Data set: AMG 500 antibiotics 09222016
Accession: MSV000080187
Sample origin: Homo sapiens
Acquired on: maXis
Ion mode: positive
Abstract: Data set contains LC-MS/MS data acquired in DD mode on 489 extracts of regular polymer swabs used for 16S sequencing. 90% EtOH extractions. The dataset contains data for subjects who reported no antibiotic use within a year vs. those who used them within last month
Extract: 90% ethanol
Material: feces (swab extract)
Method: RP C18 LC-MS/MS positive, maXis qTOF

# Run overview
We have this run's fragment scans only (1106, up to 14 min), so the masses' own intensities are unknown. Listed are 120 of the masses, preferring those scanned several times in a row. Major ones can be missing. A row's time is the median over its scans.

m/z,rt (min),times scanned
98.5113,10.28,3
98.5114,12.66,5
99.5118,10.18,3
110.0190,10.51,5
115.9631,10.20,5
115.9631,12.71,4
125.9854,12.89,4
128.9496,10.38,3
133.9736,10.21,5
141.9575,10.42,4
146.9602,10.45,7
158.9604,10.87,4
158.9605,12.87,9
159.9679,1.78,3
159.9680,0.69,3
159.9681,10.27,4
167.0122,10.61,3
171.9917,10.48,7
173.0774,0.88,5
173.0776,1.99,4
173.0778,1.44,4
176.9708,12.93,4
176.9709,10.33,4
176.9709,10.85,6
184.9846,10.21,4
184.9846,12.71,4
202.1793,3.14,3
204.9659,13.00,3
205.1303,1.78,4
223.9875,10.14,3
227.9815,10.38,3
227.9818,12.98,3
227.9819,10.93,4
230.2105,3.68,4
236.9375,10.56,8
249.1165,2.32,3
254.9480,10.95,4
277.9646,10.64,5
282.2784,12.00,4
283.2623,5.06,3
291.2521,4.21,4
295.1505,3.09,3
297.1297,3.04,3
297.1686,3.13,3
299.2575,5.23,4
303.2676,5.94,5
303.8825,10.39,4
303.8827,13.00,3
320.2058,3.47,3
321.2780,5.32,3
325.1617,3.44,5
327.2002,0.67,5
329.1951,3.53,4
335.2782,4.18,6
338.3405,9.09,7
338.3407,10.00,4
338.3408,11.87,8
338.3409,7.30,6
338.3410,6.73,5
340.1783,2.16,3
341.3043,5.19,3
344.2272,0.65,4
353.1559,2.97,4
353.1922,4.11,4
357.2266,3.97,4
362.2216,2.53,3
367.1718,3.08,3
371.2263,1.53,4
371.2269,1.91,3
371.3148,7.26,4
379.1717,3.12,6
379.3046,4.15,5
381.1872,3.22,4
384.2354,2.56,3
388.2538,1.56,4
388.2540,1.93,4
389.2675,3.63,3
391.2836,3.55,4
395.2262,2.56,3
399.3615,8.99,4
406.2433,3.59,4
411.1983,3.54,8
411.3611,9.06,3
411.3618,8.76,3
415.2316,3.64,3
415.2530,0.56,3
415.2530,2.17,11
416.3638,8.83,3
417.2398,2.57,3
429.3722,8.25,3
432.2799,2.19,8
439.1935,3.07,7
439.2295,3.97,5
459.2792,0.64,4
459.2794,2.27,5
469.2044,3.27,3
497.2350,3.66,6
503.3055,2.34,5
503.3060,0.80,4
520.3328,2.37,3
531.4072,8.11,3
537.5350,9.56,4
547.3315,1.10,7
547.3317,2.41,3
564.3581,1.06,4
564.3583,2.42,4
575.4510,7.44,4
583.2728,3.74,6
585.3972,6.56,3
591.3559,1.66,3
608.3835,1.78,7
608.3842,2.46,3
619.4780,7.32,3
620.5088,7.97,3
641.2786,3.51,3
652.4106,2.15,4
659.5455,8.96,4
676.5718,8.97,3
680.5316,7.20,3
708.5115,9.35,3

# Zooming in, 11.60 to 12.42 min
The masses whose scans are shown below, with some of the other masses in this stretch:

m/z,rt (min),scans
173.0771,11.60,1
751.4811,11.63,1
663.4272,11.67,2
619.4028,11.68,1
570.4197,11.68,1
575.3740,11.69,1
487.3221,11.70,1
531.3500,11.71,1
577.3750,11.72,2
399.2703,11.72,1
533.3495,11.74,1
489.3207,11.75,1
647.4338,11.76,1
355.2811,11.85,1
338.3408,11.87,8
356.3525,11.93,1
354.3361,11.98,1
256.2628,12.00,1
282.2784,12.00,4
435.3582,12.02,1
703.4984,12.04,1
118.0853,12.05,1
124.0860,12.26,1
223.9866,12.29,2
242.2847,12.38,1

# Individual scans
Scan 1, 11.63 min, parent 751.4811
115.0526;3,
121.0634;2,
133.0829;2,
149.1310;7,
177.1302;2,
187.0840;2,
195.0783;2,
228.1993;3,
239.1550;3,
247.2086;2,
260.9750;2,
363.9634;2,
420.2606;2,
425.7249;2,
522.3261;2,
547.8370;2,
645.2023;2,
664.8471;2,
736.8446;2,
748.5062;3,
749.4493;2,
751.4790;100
By mass alone: 149.1310 C11H17+, 115.0526 C9H7+.

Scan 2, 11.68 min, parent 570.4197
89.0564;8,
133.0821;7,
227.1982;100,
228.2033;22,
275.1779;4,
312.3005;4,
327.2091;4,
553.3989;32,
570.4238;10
Likely CCCCCCCCCCCC(=O)OCCOCCOCCOCCOCCOCCOCCOCCO or a close isomer (C28H56O10, [M+NH4]+). (p = 0.71).
Fragment ions:
- m/z 275.1779 C21H23+
- m/z 227.1982 C14H27O2+

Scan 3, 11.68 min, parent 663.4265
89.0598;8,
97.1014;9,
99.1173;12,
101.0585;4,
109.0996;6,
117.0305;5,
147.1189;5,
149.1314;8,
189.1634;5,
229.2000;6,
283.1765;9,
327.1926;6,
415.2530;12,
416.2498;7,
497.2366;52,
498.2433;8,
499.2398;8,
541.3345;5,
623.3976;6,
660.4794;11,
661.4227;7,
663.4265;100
By mass alone: 149.1314 C11H17+, 109.0996 C8H13+, 97.1014 C7H13+, 89.0598 C4H9O2+.

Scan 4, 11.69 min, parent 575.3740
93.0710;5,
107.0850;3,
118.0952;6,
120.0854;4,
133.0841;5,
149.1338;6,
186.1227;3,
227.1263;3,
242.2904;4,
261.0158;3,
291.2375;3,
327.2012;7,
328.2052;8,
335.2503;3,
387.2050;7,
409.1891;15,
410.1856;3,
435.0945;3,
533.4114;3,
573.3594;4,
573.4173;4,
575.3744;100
Elutes with scan 2, and the two masses fit one molecule, C28H56O10, as [M+NH4]+ there and [M+Na]+ here. So this ion is probably C28H56NaO10+.

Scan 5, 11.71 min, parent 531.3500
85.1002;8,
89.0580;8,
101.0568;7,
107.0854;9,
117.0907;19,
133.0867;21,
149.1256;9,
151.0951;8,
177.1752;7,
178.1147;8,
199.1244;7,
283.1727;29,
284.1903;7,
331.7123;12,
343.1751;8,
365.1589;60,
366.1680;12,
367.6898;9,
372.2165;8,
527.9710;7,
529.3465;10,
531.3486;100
By mass alone: 117.0907 C6H13O2+, 107.0854 C8H11+, 89.0580 C4H9O2+, 85.1002 C6H13+.

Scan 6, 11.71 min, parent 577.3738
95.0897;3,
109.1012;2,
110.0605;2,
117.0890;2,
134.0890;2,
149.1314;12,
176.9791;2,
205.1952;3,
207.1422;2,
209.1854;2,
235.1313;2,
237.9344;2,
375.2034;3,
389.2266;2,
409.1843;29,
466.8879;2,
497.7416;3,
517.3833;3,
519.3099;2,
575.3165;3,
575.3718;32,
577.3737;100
By mass alone: 149.1314 C11H17+, 109.1012 C8H13+.

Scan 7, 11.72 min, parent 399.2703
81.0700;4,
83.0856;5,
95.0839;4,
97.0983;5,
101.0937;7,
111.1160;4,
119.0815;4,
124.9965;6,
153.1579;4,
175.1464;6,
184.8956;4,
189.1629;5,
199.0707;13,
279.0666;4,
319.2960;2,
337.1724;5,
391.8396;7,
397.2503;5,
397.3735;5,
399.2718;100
By mass alone: 111.1160 C8H15+, 83.0856 C6H11+, 81.0700 C6H9+.

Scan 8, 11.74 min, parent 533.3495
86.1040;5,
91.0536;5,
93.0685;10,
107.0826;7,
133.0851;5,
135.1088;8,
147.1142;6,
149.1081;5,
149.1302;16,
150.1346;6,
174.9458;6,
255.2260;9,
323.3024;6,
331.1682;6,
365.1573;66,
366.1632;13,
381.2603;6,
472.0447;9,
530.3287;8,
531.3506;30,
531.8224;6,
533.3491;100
By mass alone: 133.0851 C6H13O3+, 93.0685 C7H9+, 91.0536 C7H7+.

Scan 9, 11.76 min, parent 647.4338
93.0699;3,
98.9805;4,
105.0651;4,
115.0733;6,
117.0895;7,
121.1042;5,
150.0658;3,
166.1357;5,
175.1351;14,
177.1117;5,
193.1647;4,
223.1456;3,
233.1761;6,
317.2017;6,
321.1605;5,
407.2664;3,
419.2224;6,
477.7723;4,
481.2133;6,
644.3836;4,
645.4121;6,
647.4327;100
By mass alone: 93.0699 C7H9+.

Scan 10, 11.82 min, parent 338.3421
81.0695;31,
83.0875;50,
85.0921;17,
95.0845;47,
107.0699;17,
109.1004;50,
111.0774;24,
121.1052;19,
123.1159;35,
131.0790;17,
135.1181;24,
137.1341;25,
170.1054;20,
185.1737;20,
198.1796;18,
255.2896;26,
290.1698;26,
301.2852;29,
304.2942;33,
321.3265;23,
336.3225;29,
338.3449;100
By mass alone: 123.1159 C9H15+, 109.1004 C8H13+, 107.0699 C4H11O3+, 95.0845 C7H11+, 81.0695 C6H9+.

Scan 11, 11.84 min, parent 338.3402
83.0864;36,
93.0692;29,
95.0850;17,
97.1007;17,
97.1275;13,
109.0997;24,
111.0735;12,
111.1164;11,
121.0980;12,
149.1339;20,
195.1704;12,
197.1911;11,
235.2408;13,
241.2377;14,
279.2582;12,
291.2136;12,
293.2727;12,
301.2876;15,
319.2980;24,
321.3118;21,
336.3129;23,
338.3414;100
Ion formula probably C22H44NO+. A better scan would help confirm this.

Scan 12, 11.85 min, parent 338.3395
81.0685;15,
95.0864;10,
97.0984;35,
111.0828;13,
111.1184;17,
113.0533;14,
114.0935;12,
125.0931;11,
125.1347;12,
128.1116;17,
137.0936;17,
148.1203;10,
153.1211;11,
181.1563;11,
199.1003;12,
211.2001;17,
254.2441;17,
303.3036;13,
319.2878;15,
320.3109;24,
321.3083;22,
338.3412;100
Ion formula probably C22H44NO+. A better scan would help confirm this. Some main peaks are unassigned, so the spectrum may be mixed.

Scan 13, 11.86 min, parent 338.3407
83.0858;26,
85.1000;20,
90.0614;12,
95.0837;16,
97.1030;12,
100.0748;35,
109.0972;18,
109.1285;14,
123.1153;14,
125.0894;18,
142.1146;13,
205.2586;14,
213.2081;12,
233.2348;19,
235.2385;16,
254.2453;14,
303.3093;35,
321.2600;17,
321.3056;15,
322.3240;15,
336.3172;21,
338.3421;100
By mass alone: 123.1153 C9H15+, 85.1000 C6H13+, 83.0858 C6H11+.

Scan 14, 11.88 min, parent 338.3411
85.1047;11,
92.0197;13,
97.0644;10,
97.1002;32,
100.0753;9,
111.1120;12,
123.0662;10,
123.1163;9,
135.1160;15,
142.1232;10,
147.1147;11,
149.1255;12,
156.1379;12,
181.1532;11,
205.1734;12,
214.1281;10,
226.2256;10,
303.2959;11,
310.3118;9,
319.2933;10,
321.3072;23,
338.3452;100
By mass alone: 156.1379 C9H18NO+, 135.1160 C10H15+, 123.1163 C9H15+, 100.0753 C5H10NO+, 97.1002 C7H13+, 97.0644 C6H9O+.

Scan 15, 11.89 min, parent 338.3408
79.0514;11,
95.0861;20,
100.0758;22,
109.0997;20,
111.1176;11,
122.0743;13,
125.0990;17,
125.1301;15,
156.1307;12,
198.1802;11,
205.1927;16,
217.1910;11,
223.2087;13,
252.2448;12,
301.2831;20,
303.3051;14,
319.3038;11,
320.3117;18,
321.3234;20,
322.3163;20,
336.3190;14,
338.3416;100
By mass alone: 109.0997 C8H13+, 100.0758 C5H10NO+.

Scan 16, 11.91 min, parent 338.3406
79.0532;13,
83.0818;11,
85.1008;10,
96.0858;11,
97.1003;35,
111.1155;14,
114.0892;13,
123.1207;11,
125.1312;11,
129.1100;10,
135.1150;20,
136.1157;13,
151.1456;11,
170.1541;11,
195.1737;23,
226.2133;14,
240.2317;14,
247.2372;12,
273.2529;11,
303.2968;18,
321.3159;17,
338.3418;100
Formula candidates: C22H44NO+, score 0.62. Top candidate: [M+H]+ of C22H43NO. Assuming C22H44NO+: fragment formulas: 240.2317 C15H30NO+, 226.2133 C14H28NO+, 195.1737 C13H23O+, 135.1150 C10H15+, 125.1312 C9H17+, 111.1155 C8H15+, 97.1003 C7H13+, 85.1008 C6H13+, 79.0532 C6H7+.

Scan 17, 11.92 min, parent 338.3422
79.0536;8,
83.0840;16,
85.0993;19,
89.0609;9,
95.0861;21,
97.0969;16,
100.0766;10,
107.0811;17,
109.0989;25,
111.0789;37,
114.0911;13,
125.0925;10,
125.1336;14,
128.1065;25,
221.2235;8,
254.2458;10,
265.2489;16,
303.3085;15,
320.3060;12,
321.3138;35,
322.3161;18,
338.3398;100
Likely the lipid FA 22:1 amide (C22H43NO, [M+H]+).

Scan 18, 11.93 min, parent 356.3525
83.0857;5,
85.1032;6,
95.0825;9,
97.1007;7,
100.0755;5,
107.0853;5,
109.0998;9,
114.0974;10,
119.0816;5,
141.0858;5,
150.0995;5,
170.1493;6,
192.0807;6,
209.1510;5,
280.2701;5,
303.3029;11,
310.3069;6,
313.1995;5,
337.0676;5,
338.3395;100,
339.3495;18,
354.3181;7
C22H46NO2+; most likely C22H45NO2 as [M+H]+. No structure assigned. (p = 0.83).
Fragment ions:
- m/z 338.3395 C22H44NO+ (loss of H2O)
- m/z 310.3069 C20H40NO+ (loss of C2H6O)
- m/z 303.3029 C22H39+ (loss of 2 H2O + NH3)
- m/z 109.0998 C8H13+
- m/z 107.0853 C8H11+
- m/z 100.0755 C5H10NO+
- m/z 97.1007 C7H13+
- m/z 83.0857 C6H11+

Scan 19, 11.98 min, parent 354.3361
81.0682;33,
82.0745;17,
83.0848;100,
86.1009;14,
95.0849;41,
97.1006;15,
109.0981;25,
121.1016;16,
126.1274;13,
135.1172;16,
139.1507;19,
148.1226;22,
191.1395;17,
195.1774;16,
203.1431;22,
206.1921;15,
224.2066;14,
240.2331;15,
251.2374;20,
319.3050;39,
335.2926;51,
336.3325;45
Ion formula probably C22H44NO2+. Some main peaks are unassigned, so the spectrum may be mixed.

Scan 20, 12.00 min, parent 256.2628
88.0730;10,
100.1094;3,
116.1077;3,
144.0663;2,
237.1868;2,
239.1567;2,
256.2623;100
Ion formula probably C16H34NO+.

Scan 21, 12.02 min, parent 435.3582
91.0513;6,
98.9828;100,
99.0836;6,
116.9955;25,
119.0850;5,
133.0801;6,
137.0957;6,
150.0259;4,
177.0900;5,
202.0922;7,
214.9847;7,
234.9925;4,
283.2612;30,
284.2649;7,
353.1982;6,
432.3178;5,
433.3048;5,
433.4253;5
Composition C24H52O4P+; not identified further. A better scan would help confirm this. (p = 0.92).
Possible structures for C24H51O4P [M+H]+ (probability):
- Tris(2-ethylhexyl)phosphate, CCCCC(CC)COP(=O)(OCC(CC)CCCC)OCC(CC)CCCC: 29%
- didodecyl hydrogen phosphate, CCCCCCCCCCCCOP(=O)(O)OCCCCCCCCCCCC: 4%
- trioctyl phosphate, CCCCCCCCOP(=O)(OCCCCCCCC)OCCCCCCCC: 3%
- other: 64%
Fragment ions:
- m/z 137.0957 C9H13O+
- m/z 119.0850 C9H11+
- m/z 98.9828 H4O4P+

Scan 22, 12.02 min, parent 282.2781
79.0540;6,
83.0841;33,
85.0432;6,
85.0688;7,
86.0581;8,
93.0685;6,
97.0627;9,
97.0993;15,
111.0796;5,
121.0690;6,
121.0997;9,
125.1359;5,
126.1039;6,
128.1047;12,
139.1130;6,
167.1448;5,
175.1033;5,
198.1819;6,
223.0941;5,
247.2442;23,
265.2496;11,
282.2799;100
Mass differences fit NH3 to 265.2496. By mass alone: 83.0841 C6H11+, 79.0540 C6H7+.

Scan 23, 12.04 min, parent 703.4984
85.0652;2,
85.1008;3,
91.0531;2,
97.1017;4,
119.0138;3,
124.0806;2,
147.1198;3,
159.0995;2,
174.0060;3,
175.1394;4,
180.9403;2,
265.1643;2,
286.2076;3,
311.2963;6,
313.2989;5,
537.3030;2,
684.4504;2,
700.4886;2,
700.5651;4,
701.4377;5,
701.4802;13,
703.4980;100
By mass alone: 91.0531 C7H7+, 85.1008 C6H13+.

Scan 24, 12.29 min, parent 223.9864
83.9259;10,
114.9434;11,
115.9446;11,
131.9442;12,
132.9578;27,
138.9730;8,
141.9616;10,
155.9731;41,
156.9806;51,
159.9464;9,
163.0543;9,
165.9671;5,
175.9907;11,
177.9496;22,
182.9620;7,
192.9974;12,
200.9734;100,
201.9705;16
Likely inorganic or metal-containing ion. (p = 0.80)

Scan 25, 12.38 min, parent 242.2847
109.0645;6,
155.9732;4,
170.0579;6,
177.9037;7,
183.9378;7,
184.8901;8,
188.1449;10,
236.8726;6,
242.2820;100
Composition C16H36N+; not identified further.

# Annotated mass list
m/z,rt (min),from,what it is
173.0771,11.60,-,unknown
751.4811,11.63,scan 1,unknown
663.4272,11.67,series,"probably a PEG-type polymer or detergent, one of a series with steps of C2H4O"
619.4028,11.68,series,"probably a PEG-type polymer or detergent, one of a series with steps of C2H4O"
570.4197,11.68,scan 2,"likely CCCCCCCCCCCC(=O)OCCOCCOCCOCCOCCOCCOCCOCCO or an isomer, C28H56O10 [M+NH4]+, usually a lab contaminant"
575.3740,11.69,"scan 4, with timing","probably [M+Na]+ of the molecule that gives 570.4197 (likely CCCCCCCCCCCC(=O)OCCOCCOCCOCCOCCOCCOCCOCCO or an isomer), usually a lab contaminant"
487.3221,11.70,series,"probably a PEG-type polymer or detergent, one of a series with steps of C2H4O"
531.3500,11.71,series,"probably a PEG-type polymer or detergent, one of a series with steps of C2H4O"
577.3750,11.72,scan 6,unknown
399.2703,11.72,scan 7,unknown
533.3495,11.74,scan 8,unknown
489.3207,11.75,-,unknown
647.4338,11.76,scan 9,unknown
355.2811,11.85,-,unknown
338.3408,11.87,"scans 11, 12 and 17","likely FA 22:1 amide, C22H43NO [M+H]+, usually a lab contaminant"
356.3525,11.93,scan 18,probably C22H45NO2 [M+H]+
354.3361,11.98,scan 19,tentatively C22H44NO2+ (the spectrum may be mixed)
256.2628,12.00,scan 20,tentatively C16H34NO+
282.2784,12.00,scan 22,unknown
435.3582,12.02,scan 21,probably C24H52O4P+
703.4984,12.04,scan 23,unknown
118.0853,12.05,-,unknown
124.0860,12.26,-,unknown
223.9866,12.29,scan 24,probably an inorganic or metal-containing ion
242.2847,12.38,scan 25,probably C16H36N+

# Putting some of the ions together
- At 11.68 min, 2 masses probably come from one molecule, likely CCCCCCCCCCCC(=O)OCCOCCOCCOCCOCCOCCOCCOCCO or an isomer (C28H56O10), usually a lab contaminant: 570.4197 [M+NH4]+ and 575.3740 [M+Na]+.